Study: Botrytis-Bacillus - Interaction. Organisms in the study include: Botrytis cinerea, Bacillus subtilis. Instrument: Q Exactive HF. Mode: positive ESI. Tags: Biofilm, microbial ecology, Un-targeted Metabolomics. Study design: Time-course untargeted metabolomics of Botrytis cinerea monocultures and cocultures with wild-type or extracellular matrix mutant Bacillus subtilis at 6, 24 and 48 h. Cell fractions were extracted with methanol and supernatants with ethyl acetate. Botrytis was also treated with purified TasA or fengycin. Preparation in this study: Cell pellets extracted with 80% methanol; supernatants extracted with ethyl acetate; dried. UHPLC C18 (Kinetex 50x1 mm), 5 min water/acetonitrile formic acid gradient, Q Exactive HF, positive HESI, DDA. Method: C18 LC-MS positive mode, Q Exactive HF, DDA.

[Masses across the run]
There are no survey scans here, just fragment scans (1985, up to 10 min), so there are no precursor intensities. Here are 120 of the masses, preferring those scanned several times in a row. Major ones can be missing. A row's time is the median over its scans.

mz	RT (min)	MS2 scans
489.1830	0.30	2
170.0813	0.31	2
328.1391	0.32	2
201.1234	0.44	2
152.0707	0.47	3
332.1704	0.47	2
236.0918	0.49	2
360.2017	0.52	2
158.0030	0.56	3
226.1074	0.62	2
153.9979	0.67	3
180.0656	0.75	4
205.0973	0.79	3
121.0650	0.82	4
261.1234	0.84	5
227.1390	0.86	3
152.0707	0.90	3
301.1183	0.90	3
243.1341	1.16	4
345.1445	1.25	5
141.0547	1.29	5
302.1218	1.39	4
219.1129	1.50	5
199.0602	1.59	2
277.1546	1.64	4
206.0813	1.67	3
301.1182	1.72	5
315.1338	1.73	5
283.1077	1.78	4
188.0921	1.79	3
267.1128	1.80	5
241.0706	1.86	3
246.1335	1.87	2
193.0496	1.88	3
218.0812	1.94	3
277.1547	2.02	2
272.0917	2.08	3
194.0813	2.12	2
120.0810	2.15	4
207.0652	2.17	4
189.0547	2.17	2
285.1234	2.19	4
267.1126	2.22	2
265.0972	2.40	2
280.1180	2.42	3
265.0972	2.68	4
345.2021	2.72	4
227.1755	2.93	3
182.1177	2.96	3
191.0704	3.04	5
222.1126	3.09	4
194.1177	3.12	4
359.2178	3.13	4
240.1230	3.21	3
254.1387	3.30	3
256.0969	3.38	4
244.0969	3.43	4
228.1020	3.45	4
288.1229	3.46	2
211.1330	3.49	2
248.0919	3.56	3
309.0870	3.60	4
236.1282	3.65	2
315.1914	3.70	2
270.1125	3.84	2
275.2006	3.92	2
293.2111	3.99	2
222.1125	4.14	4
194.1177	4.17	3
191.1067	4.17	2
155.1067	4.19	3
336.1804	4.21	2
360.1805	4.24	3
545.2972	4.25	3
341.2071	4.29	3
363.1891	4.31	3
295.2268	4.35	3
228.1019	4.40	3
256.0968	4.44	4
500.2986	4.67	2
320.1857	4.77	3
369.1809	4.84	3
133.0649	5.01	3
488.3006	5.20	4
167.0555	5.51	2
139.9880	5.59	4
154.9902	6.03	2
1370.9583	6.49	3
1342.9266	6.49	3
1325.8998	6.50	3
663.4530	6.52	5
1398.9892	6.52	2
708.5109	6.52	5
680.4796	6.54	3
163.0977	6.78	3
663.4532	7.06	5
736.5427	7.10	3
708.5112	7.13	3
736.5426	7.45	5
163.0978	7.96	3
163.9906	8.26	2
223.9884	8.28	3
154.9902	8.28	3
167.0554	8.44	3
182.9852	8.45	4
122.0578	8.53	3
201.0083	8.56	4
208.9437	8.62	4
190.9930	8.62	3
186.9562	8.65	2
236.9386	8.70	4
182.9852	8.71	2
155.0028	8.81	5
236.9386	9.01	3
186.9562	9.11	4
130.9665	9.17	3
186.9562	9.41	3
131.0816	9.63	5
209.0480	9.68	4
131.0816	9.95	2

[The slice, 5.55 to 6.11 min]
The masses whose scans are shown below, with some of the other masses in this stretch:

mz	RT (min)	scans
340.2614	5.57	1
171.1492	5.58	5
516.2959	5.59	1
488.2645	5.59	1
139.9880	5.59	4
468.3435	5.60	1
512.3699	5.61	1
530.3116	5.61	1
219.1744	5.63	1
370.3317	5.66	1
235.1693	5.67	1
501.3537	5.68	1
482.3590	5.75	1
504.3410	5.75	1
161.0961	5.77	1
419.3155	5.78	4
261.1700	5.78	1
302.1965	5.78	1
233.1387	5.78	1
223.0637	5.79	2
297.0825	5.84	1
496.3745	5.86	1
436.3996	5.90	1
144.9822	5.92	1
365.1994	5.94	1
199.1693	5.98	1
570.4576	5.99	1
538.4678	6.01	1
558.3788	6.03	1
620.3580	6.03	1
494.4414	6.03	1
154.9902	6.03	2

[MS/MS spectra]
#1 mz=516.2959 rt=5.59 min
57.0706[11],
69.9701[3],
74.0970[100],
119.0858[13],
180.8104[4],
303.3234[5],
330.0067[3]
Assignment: Best ion formula, uncertain: C29H42NO7+. Another ion of the same compound would help confirm this.
Annotated peaks: 119.0858 = C9H11+; 57.0706 = C4H9+

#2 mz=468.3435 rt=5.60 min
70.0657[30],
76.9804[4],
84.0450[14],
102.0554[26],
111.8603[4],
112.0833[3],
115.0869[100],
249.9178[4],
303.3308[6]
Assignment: Formula candidates: C25H46N3O5+, score 0.80. Top candidate: [M+H]+ of C25H45N3O5. If C25H46N3O5+: fragment formulas: 115.0869 C5H11N2O+, 102.0554 C4H8NO2+, 84.0450 C4H6NO+, 70.0657 C4H8N+.

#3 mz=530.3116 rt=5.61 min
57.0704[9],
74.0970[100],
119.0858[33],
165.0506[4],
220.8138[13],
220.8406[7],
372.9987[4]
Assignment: Formula candidates: C30H44NO7+, score 0.65. If C30H44NO7+: assigned product ions: 119.0858 C9H11+, 74.0970 C4H12N+, 57.0704 C4H9+.

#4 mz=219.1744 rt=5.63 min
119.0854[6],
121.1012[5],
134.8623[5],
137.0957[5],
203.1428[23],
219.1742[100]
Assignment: Likely formula C15H22O ([M+H]+, ion C15H23O+).
Possible structures for C15H22O [M+H]+ (probability): 34% Turmerone, CC(C)=CC(=O)CC(C)C1=CCC(C)=CC1; 3% C=C(C)C1(CCC=C=O)CCC(C)=CC1C; 63% not listed
Annotated peaks: 219.1742 = C15H23O+ precursor; 203.1428 = C14H19O+ (CH4 lost); 137.0957 = C9H13O+ (C6H10 lost); 121.1012 = C9H13+ (C6H10O lost); 119.0854 = C9H11+

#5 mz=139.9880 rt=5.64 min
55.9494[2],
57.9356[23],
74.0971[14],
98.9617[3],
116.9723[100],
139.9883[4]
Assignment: Reads as inorganic or metal-containing ion.

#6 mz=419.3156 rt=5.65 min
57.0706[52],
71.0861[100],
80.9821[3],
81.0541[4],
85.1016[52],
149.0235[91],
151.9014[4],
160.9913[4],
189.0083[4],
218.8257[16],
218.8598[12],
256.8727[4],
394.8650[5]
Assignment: Likely formula C26H42O4 ([M+H]+, ion C26H43O4+).
Annotated peaks: 149.0235 = C8H5O3+; 85.1016 = C6H13+; 71.0861 = C5H11+; 57.0706 = C4H9+

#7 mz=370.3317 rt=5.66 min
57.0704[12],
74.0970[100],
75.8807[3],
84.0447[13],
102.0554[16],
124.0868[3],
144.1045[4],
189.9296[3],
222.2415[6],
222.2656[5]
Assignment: Ion formula C22H44NO3+; adduct and structure open.
Annotated peaks: 102.0554 = C4H8NO2+; 84.0447 = C4H6NO+; 74.0970 = C4H12N+; 57.0704 = C4H9+

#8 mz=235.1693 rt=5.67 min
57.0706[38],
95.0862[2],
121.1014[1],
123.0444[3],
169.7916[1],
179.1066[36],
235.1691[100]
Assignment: Likely 3,5-Ditert-butyl-4-hydroxybenzaldehyde, CC(C)(C)c1cc(C=O)cc(C(C)(C)C)c1O (C15H22O2, [M+H]+).
Possible structures for C15H22O2 [M+H]+ (probability): 88% 3,5-Ditert-butyl-4-hydroxybenzaldehyde, CC(C)(C)c1cc(C=O)cc(C(C)(C)C)c1O; 6% 3,5-Di-tert-butylsalicylaldehyde, CC(C)(C)c1cc(C=O)c(O)c(C(C)(C)C)c1; 6% not listed
Annotated peaks: 235.1691 = C15H23O2+ precursor; 179.1066 = C11H15O2+ (C4H8 lost); 123.0444 = C7H7O2+; 95.0862 = C7H11+; 57.0706 = C4H9+

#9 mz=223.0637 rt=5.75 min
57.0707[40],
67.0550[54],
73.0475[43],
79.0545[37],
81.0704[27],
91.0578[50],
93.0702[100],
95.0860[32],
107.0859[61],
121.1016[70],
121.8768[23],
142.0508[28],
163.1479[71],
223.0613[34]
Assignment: Low-mass fragments fit 107.0859 C8H11+, 95.0860 C7H11+, 93.0702 C7H9+, 81.0704 C6H9+, 79.0545 C6H7+.

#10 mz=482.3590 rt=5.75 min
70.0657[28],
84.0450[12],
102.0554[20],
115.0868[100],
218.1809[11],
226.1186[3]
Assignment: Best ion formula, uncertain: C26H48N3O5+.
Annotated peaks: 115.0868 = C5H11N2O+; 102.0554 = C4H8NO2+; 84.0450 = C4H6NO+; 70.0657 = C4H8N+

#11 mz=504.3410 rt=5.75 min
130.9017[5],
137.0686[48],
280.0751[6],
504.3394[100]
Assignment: Likely formula C26H47N3O5 ([M+Na]+, ion C26H47N3NaO5+). Another ion of the same compound would help confirm this.
Annotated peaks: 504.3394 = C26H47N3NaO5+ precursor; 137.0686 = C5H10N2NaO+

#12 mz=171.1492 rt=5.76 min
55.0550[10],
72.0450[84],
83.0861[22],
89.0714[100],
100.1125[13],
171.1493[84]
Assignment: Likely formula C9H18N2O ([M+H]+, ion C9H19N2O+).
Possible structures for C9H18N2O [M+H]+ (probability): 28% 3-Cyclohexyl-1,1-dimethylurea, CN(C)C(=O)NC1CCCCC1; 72% not listed
Annotated peaks: 171.1493 = C9H19N2O+ precursor; 100.1125 = C6H14N+ (C3H5NO lost); 89.0714 = C3H9N2O+ (C6H10 lost); 83.0861 = C6H11+ (C3H8N2O lost); 72.0450 = C3H6NO+ (C6H13N lost); 55.0550 = C4H7+

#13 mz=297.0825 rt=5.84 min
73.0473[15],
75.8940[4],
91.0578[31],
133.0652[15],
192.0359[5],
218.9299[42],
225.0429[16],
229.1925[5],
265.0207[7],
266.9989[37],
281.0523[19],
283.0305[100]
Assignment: Probably not a sample metabolite as such: iron adduct ion, FeC10H25O4S+.

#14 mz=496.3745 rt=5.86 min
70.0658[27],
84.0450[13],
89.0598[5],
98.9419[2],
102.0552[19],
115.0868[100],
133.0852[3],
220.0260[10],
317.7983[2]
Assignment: Best ion formula, uncertain: C27H50N3O5+.
Annotated peaks: 115.0868 = C5H11N2O+; 102.0552 = C4H8NO2+; 84.0450 = C4H6NO+; 70.0658 = C4H8N+

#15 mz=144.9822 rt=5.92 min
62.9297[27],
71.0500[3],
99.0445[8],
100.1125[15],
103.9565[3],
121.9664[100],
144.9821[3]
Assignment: Reads as inorganic or metal-containing ion.

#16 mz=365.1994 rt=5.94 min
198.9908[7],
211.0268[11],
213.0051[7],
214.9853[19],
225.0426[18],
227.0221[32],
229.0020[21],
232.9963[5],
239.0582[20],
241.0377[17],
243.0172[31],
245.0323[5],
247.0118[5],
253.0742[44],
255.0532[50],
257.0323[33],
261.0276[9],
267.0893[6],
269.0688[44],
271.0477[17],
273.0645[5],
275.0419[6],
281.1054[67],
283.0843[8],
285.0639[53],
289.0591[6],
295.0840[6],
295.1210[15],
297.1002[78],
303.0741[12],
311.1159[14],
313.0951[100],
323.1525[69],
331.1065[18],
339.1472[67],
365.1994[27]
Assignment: Probably not a sample metabolite as such: iron adduct ion, FeC16H37O5+.

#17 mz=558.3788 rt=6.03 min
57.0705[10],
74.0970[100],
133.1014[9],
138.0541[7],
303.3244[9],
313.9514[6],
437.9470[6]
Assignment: Best ion formula, uncertain: C33H52NO6+. This scan alone may not settle the call.
Annotated peaks: 133.1014 = C10H13+; 57.0705 = C4H9+

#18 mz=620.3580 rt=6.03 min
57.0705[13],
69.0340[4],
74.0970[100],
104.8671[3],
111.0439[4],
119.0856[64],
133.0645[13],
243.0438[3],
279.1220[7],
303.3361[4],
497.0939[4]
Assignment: Low-mass fragments fit 119.0856 C9H11+, 74.0970 C4H12N+.

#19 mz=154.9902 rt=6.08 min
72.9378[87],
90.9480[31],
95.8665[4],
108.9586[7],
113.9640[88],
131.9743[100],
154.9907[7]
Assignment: Reads as inorganic or metal-containing ion.

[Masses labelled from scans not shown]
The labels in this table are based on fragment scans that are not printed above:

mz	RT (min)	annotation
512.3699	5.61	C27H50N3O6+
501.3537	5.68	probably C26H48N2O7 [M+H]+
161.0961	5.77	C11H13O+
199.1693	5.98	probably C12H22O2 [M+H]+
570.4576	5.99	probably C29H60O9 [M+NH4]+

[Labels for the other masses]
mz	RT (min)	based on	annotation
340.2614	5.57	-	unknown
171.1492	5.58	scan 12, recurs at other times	probably C9H18N2O [M+H]+ (perhaps background, or a peak's tail)
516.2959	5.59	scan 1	tentatively C29H42NO7+
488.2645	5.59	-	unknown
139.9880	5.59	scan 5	probably an inorganic or metal-containing ion
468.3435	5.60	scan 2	unknown
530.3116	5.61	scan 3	unknown
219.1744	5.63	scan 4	probably C15H22O [M+H]+
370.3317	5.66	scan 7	C22H44NO3+
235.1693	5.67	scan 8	likely 3,5-Ditert-butyl-4-hydroxybenzaldehyde, C15H22O2 [M+H]+, usually a lab contaminant
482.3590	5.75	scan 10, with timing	probably [M+H]+ of the molecule that gives 504.3410 (C26H47N3O5)
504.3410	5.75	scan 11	probably C26H47N3O5 [M+Na]+
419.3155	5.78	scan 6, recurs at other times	probably C26H42O4 [M+H]+ (perhaps background, or a peak's tail)
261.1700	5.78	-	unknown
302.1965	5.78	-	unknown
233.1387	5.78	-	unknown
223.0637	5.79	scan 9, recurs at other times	unknown (perhaps background, or a peak's tail)
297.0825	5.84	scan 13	probably an iron adduct ion
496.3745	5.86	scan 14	tentatively C27H50N3O5+
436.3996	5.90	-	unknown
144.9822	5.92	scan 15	probably an inorganic or metal-containing ion
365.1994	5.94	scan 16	probably an iron adduct ion
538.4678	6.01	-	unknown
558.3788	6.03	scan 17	tentatively C33H52NO6+
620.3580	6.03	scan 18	unknown
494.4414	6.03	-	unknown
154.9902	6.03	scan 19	probably an inorganic or metal-containing ion

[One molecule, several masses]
- At 5.75 min, 2 masses probably come from one molecule, C26H47N3O5: 504.3410 [M+Na]+ and 482.3590 [M+H]+.